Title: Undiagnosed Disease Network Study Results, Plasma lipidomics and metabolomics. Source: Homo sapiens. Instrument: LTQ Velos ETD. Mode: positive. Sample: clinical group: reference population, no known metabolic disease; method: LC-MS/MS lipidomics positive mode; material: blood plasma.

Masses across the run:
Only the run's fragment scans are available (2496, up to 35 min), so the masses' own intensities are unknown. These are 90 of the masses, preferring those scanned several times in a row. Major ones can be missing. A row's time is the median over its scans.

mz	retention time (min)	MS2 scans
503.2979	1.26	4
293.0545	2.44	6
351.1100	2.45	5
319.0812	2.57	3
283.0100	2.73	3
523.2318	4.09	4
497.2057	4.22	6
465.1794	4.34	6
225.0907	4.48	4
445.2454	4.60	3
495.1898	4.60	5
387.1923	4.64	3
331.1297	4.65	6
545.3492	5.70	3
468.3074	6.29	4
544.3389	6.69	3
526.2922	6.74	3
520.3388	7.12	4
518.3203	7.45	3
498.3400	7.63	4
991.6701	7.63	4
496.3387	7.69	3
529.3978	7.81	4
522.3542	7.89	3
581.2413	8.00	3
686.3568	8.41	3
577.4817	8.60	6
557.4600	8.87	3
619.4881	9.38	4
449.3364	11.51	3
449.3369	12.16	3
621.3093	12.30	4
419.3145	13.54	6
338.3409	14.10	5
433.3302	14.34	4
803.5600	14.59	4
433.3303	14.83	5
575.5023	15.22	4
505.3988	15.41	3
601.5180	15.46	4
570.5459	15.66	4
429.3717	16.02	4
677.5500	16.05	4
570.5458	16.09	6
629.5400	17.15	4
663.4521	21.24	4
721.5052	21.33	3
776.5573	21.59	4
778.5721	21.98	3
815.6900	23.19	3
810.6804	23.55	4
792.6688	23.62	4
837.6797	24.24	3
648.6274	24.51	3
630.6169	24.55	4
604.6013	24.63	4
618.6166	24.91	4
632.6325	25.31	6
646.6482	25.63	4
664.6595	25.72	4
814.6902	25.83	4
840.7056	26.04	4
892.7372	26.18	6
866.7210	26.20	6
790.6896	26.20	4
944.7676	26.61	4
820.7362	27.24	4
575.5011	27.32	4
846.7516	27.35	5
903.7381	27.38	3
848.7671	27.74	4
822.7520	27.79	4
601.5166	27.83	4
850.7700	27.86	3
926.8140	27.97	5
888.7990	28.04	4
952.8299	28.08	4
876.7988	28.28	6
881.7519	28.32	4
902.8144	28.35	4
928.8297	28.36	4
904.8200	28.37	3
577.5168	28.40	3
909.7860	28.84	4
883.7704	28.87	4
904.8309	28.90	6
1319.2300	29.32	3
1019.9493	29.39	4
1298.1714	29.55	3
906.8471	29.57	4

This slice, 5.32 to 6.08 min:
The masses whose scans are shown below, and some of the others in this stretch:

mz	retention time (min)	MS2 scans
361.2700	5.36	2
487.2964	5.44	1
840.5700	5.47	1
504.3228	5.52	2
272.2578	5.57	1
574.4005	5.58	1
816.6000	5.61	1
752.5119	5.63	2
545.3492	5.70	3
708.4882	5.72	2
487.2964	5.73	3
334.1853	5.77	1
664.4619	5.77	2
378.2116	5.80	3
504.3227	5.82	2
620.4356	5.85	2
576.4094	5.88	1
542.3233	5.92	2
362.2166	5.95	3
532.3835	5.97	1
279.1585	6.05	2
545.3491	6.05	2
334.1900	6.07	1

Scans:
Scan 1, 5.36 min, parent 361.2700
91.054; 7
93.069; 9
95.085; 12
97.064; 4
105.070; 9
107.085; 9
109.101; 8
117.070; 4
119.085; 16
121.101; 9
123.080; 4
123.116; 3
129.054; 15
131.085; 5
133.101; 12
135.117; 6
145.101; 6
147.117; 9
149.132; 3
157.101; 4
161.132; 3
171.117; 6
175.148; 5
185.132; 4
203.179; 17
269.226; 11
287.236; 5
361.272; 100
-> Ion formula probably C23H37O3+.
Fragment ions:
- 91.054 C7H7+
- 93.069 C7H9+
- 95.085 C7H11+
- 97.064 C6H9O+
- 105.070 C8H9+
- 107.085 C8H11+
- 109.101 C8H13+
- 117.070 C9H9+
- 119.085 C9H11+
- 121.101 C9H13+
- 123.080 C8H11O+
- 123.116 C9H15+
- 129.054 C6H9O3+
- 131.085 C10H11+
- 133.101 C10H13+
- 135.117 C10H15+
- 145.101 C11H13+
- 147.117 C11H15+
- 149.132 C11H17+
- 157.101 C12H13+
- 161.132 C12H17+
- 171.117 C13H15+
- 175.148 C13H19+
- 185.132 C14H17+
- 203.179 C15H23+
- 269.226 C20H29+
- 287.236 C20H31O+
- 361.272 precursor

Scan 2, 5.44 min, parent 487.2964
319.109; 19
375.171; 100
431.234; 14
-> Tentatively CC(C)(C)c1cc2c(c(C(C)(C)C)c1)OP(=O)(O)Oc1c(cc(C(C)(C)C)cc1C(C)(C)C)C2 (C29H43O4P, [M+H]+).
Fragment ions:
- 319.109 C17H20O4P+
- 375.171 C21H28O4P+
- 431.234 C25H36O4P+
Possible structures for C29H43O4P [M+H]+ (probability):
- CC(C)(C)c1cc2c(c(C(C)(C)C)c1)OP(=O)(O)Oc1c(cc(C(C)(C)C)cc1C(C)(C)C)C2 54%
- CC(C)(C)c1ccc2c(C(C)(C)C)c1Cc1c(C(C)(C)C)ccc(c1C(C)(C)C)OP(=O)(O)O2 4%
- COP1(=O)Oc2c(cc(C(C)(C)C)cc2C(C)(C)C)-c2cc(C(C)(C)C)cc(C(C)(C)C)c2O1 4%
- CC(C)(C)c1cc2c(c(C(C)(C)C)c1)Cc1c(cc(C(C)(C)C)cc1C(C)(C)C)OP(=O)(O)O2 4%
- other 34%

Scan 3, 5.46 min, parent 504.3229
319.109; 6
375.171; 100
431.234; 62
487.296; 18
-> Ion formula probably C29H47NO4P+.
Fragment ions:
- 319.109 C17H20O4P+
- 375.171 C21H28O4P+
- 431.234 C25H36O4P+
- 487.296 C29H44O4P+
Possible structures for C29H43O4P [M+NH4]+ (probability):
- CC(C)(C)c1cc2c(c(C(C)(C)C)c1)OP(=O)(O)Oc1c(cc(C(C)(C)C)cc1C(C)(C)C)C2 47%
- other 53%

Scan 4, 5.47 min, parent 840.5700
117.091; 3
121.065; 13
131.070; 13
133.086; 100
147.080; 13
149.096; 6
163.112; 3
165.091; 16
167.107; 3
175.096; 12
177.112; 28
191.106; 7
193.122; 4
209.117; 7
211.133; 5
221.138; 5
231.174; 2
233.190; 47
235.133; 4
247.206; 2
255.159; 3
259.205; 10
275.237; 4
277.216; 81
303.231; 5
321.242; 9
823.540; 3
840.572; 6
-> C42H82NO15+; most likely C42H78O15 as [M+NH4]+. No structure assigned.
Fragment ions:
- 121.065 C8H9O+
- 131.070 C6H11O3+
- 133.086 C6H13O3+
- 147.080 C10H11O+
- 149.096 C10H13O+
- 165.091 C10H13O2+
- 175.096 C8H15O4+
- 177.112 C8H17O4+
- 191.106 C12H15O2+
- 193.122 C12H17O2+
- 209.117 C12H17O3+
- 211.133 C12H19O3+
- 221.138 C10H21O5+
- 233.190 C16H25O+
- 259.205 C18H27O+
- 275.237 C19H31O+
- 277.216 C18H29O2+
- 303.231 C20H31O2+
- 321.242 C20H33O3+
- 840.572 precursor
Possible structures for C42H78O15 [M+NH4]+ (probability):
- Triton X-100.14, CC(C)(C)CC(C)(C)c1ccc(OCCOCCOCCOCCOCCOCCOCCOCCOCCOCCOCCOCCOCCOCCO)cc1 45%
- CCCCCCCCc1ccc(OCCOCCOCCOCCOCCOCCOCCOCCOCCOCCOCCOCCOCCOCCO)cc1 15%
- other 40%

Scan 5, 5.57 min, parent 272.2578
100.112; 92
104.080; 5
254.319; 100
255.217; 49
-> Composition C16H34NO2+; not identified further.

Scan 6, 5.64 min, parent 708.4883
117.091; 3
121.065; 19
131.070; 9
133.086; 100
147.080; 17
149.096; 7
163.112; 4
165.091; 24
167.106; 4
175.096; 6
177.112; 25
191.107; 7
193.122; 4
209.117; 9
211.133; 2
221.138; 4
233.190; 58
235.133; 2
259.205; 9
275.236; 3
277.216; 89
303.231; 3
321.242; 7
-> C36H70NO12+; most likely C36H66O12 as [M+NH4]+. No structure assigned.
Fragment ions:
- 121.065 C8H9O+
- 131.070 C6H11O3+
- 133.086 C6H13O3+
- 147.080 C10H11O+
- 149.096 C10H13O+
- 165.091 C10H13O2+
- 175.096 C8H15O4+
- 177.112 C8H17O4+
- 191.107 C12H15O2+
- 209.117 C12H17O3+
- 233.190 C16H25O+
- 259.205 C18H27O+
- 277.216 C18H29O2+
- 321.242 C20H33O3+
Possible structures for C36H66O12 [M+NH4]+ (probability):
- Octoxynol-11, CC(C)(C)CC(C)(C)c1ccc(OCCOCCOCCOCCOCCOCCOCCOCCOCCOCCOCCO)cc1 44%
- CCCCCCCCc1ccc(OCCOCCOCCOCCOCCOCCOCCOCCOCCOCCOCCO)cc1 20%
- other 36%

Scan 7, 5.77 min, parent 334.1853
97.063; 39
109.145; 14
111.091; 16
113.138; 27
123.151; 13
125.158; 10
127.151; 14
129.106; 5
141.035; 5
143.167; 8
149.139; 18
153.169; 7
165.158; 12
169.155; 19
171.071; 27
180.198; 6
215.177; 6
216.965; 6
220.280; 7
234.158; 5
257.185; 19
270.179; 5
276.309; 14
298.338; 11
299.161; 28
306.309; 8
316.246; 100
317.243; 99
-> Composition C15H28NO7+; not identified further. A better scan would help confirm this. Some main peaks are unassigned, so the spectrum may be mixed.

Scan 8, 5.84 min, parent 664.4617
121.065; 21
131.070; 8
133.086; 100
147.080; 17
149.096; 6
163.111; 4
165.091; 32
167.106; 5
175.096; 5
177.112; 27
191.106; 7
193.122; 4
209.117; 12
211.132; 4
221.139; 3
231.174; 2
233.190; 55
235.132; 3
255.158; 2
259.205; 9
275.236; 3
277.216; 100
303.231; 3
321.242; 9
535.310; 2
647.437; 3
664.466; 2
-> C34H66NO11+; most likely C34H62O11 as [M+NH4]+. No structure assigned.
Fragment ions:
- 121.065 C8H9O+
- 131.070 C6H11O3+
- 133.086 C6H13O3+
- 147.080 C10H11O+
- 149.096 C10H13O+
- 165.091 C10H13O2+
- 167.106 C10H15O2+
- 175.096 C8H15O4+
- 177.112 C8H17O4+
- 191.106 C12H15O2+
- 209.117 C12H17O3+
- 211.132 C12H19O3+
- 233.190 C16H25O+
- 259.205 C18H27O+
- 277.216 C18H29O2+
- 321.242 C20H33O3+
- 664.466 precursor
Possible structures for C34H62O11 [M+NH4]+ (probability):
- Oxtoxynol-10, CC(C)(C)CC(C)(C)c1ccc(OCCOCCOCCOCCOCCOCCOCCOCCOCCOCCO)cc1 47%
- CCCCCCCCc1ccc(OCCOCCOCCOCCOCCOCCOCCOCCOCCOCCO)cc1 9%
- CCCCCC(C)(C)c1ccc(OCCOCCOCCOCCOCCOCCOCCOCCOCCOCCO)cc1 3%
- other 41%

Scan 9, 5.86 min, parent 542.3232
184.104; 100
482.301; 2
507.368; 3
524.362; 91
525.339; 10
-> Composition C28H49NO7P+; not identified further. A better scan would help confirm this. Some main peaks are unassigned, so the spectrum may be mixed.

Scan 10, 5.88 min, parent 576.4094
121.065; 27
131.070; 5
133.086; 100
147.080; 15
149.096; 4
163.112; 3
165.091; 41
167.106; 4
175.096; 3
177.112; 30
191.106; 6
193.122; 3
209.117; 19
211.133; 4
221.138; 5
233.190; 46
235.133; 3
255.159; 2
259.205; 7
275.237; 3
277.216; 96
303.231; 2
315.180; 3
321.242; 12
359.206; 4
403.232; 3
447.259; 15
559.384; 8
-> Tentatively Anapoe-X-114, CC(C)(C)CC(C)(C)c1ccc(OCCOCCOCCOCCOCCOCCOCCOCCO)cc1 (C30H54O9, [M+NH4]+). Class: Benzene and substituted derivatives.
Fragment ions:
- 121.065 C8H9O+
- 131.070 C6H11O3+
- 133.086 C6H13O3+
- 147.080 C10H11O+
- 149.096 C10H13O+
- 165.091 C10H13O2+
- 167.106 C10H15O2+
- 177.112 C8H17O4+
- 191.106 C12H15O2+
- 209.117 C12H17O3+
- 221.138 C10H21O5+
- 233.190 C16H25O+
- 259.205 C18H27O+
- 277.216 C18H29O2+
- 359.206 C18H31O7+
- 447.259 C22H39O9+
- 559.384 C30H55O9+
Possible structures for C30H54O9 [M+NH4]+ (probability):
- Anapoe-X-114, CC(C)(C)CC(C)(C)c1ccc(OCCOCCOCCOCCOCCOCCOCCOCCO)cc1 61%
- other 39%

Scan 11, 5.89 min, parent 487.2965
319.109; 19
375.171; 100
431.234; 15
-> Tentatively CC(C)(C)c1cc2c(c(C(C)(C)C)c1)OP(=O)(O)Oc1c(cc(C(C)(C)C)cc1C(C)(C)C)C2 (C29H43O4P, [M+H]+). Class: Organic phosphoric acids and derivatives.
Fragment ions:
- 319.109 C17H20O4P+
- 375.171 C21H28O4P+
- 431.234 C25H36O4P+
Possible structures for C29H43O4P [M+H]+ (probability):
- CC(C)(C)c1cc2c(c(C(C)(C)C)c1)OP(=O)(O)Oc1c(cc(C(C)(C)C)cc1C(C)(C)C)C2 54%
- CC(C)(C)c1ccc2c(C(C)(C)C)c1Cc1c(C(C)(C)C)ccc(c1C(C)(C)C)OP(=O)(O)O2 4%
- COP1(=O)Oc2c(cc(C(C)(C)C)cc2C(C)(C)C)-c2cc(C(C)(C)C)cc(C(C)(C)C)c2O1 4%
- CC(C)(C)c1cc2c(c(C(C)(C)C)c1)Cc1c(cc(C(C)(C)C)cc1C(C)(C)C)OP(=O)(O)O2 4%
- other 34%

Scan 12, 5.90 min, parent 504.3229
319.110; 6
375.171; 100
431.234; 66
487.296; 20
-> Ion formula probably C29H47NO4P+.
Fragment ions:
- 319.110 C17H20O4P+
- 375.171 C21H28O4P+
- 431.234 C25H36O4P+
- 487.296 C29H44O4P+
Possible structures for C29H43O4P [M+NH4]+ (probability):
- CC(C)(C)c1cc2c(c(C(C)(C)C)c1)OP(=O)(O)Oc1c(cc(C(C)(C)C)cc1C(C)(C)C)C2 47%
- other 53%

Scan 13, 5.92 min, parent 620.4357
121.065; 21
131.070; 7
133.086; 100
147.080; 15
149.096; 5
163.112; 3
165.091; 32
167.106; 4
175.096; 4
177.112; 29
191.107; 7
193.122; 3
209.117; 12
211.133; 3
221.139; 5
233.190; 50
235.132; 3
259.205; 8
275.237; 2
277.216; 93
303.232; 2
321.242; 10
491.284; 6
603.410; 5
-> C32H62NO10+; most likely C32H58O10 as [M+NH4]+. No structure assigned.
Fragment ions:
- 121.065 C8H9O+
- 131.070 C6H11O3+
- 133.086 C6H13O3+
- 147.080 C10H11O+
- 149.096 C10H13O+
- 165.091 C10H13O2+
- 177.112 C8H17O4+
- 191.107 C12H15O2+
- 209.117 C12H17O3+
- 221.139 C10H21O5+
- 233.190 C16H25O+
- 259.205 C18H27O+
- 277.216 C18H29O2+
- 321.242 C20H33O3+
- 491.284 C24H43O10+
- 603.410 C32H59O10+
Possible structures for C32H58O10 [M+NH4]+ (probability):
- Igepal CA, CC(C)(C)CC(C)(C)c1ccc(OCCOCCOCCOCCOCCOCCOCCOCCOCCO)cc1 44%
- CCCCCCCCc1ccc(OCCOCCOCCOCCOCCOCCOCCOCCOCCO)cc1 14%
- other 42%

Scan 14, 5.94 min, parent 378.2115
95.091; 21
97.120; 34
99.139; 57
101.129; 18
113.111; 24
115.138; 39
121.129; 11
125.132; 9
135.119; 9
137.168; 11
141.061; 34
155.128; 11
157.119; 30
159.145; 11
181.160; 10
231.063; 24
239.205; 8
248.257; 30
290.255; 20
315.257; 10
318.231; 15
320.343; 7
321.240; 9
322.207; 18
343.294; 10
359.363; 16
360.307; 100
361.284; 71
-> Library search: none. No formula scored well. Low-mass fragments fit 125.132 C9H17+.

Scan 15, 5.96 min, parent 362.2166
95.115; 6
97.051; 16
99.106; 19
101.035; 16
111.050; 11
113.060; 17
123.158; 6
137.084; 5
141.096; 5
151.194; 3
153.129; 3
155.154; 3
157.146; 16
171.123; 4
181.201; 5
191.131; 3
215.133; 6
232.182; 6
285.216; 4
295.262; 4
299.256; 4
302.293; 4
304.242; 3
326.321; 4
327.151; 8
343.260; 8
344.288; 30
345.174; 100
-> Composition C17H32NO7+; not identified further. A better scan would help confirm this.

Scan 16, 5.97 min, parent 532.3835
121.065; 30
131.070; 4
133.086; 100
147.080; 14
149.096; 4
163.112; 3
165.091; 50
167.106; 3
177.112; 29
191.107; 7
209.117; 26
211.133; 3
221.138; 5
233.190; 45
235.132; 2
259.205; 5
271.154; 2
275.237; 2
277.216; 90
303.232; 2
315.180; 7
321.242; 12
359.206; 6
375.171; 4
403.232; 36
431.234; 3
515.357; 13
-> [M+NH4]+ of C28H50O8, probably CC(C)(C)CC(C)(C)c1ccc(OCCOCCOCCOCCOCCOCCOCCO)cc1. Class: Benzene and substituted derivatives.
Fragment ions:
- 121.065 C8H9O+
- 147.080 C10H11O+
- 165.091 C10H13O2+
- 191.107 C12H15O2+
- 209.117 C12H17O3+
- 233.190 C16H25O+ (*CCOc1ccc(C(C)(C)CC(C)(C)C)cc1)
- 259.205 C18H27O+
- 277.216 C18H29O2+ (*CCOCCOc1ccc(C(C)(C)CC(C)(C)C)cc1)
- 315.180 C16H27O6+
- 359.206 C18H31O7+
- 403.232 C20H35O8+ (*c1ccc(OCCOCCOCCOCCOCCOCCOCCO)cc1)
- 515.357 C28H51O8+
Possible structures for C28H50O8 [M+NH4]+ (probability):
- CC(C)(C)CC(C)(C)c1ccc(OCCOCCOCCOCCOCCOCCOCCO)cc1 73%
- other 27%

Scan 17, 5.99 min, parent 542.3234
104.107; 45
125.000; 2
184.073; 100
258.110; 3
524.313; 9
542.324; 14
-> Level 3: LPC 20:5 | C28H48NO7P | [M+H]+.
Fragment ions:
- 104.107 C5H14NO+
- 184.073 C5H15NO4P+
- 524.313 C28H47NO6P+
- 542.324 precursor

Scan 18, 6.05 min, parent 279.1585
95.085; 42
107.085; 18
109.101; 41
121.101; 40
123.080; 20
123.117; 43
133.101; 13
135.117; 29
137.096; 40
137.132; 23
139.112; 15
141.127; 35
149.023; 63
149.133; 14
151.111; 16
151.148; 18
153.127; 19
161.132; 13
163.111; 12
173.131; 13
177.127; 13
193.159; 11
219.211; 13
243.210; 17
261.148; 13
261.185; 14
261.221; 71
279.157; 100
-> C16H23O4+; most likely C16H22O4 as [M+H]+. No structure assigned.
Fragment ions:
- 95.085 C7H11+
- 107.085 C8H11+
- 109.101 C8H13+
- 121.101 C9H13+
- 123.080 C8H11O+
- 123.117 C9H15+
- 133.101 C10H13+
- 135.117 C10H15+
- 137.096 C9H13O+
- 137.132 C10H17+
- 139.112 C9H15O+
- 141.127 C9H17O+
- 149.023 C8H5O3+
- 149.133 C11H17+
- 151.111 C10H15O+
- 151.148 C11H19+
- 153.127 C10H17O+
- 161.132 C12H17+
- 163.111 C11H15O+
- 173.131 C13H17+
- 177.127 C12H17O+
- 193.159 C13H21O+
- 261.148 C16H21O3+
- 279.157 precursor
Possible structures for C16H22O4 [M+H]+ (probability):
- Dibutyl phthalate, CCCCOC(=O)c1ccccc1C(=O)OCCCC 7%
- Diisobutyl phthalate, CC(C)COC(=O)c1ccccc1C(=O)OCC(C)C 4%
- other 89%

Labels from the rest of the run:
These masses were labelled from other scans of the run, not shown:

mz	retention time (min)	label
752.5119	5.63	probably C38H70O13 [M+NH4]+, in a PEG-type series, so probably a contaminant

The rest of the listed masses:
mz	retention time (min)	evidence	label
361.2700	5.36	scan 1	tentatively C23H37O3+
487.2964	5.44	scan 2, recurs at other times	tentatively CC(C)(C)c1cc2c(c(C(C)(C)C)c1)OP(=O)(O)Oc1c(cc(C(C)(C)C)cc1C(C)(C)C)C2, C29H43O4P [M+H]+, usually a lab contaminant (perhaps background, or a peak's tail)
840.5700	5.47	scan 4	probably C42H78O15 [M+NH4]+
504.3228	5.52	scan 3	tentatively C29H47NO4P+
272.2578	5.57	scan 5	probably C16H34NO2+
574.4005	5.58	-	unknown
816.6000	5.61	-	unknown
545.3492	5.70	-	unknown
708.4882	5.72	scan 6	probably C36H66O12 [M+NH4]+, in a PEG-type series, so probably a contaminant
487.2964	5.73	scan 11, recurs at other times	tentatively CC(C)(C)c1cc2c(c(C(C)(C)C)c1)OP(=O)(O)Oc1c(cc(C(C)(C)C)cc1C(C)(C)C)C2, C29H43O4P [M+H]+, usually a lab contaminant (perhaps background, or a peak's tail)
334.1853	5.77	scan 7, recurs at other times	probably C15H28NO7+ (the spectrum may be mixed) (perhaps background, or a peak's tail)
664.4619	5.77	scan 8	probably C34H62O11 [M+NH4]+, in a PEG-type series, so probably a contaminant
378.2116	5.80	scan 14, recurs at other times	unknown (perhaps background, or a peak's tail)
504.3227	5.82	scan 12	tentatively C29H47NO4P+
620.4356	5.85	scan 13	probably C32H58O10 [M+NH4]+, in a PEG-type series, so probably a contaminant
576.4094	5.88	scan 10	tentatively Anapoe-X-114, C30H54O9 [M+NH4]+, usually a lab contaminant
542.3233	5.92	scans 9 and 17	LPC 20:5, C28H48NO7P [M+H]+
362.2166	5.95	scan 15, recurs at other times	probably C17H32NO7+ (perhaps background, or a peak's tail)
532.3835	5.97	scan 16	likely CC(C)(C)CC(C)(C)c1ccc(OCCOCCOCCOCCOCCOCCOCCO)cc1, C28H50O8 [M+NH4]+, usually a lab contaminant
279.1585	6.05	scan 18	probably C16H22O4 [M+H]+
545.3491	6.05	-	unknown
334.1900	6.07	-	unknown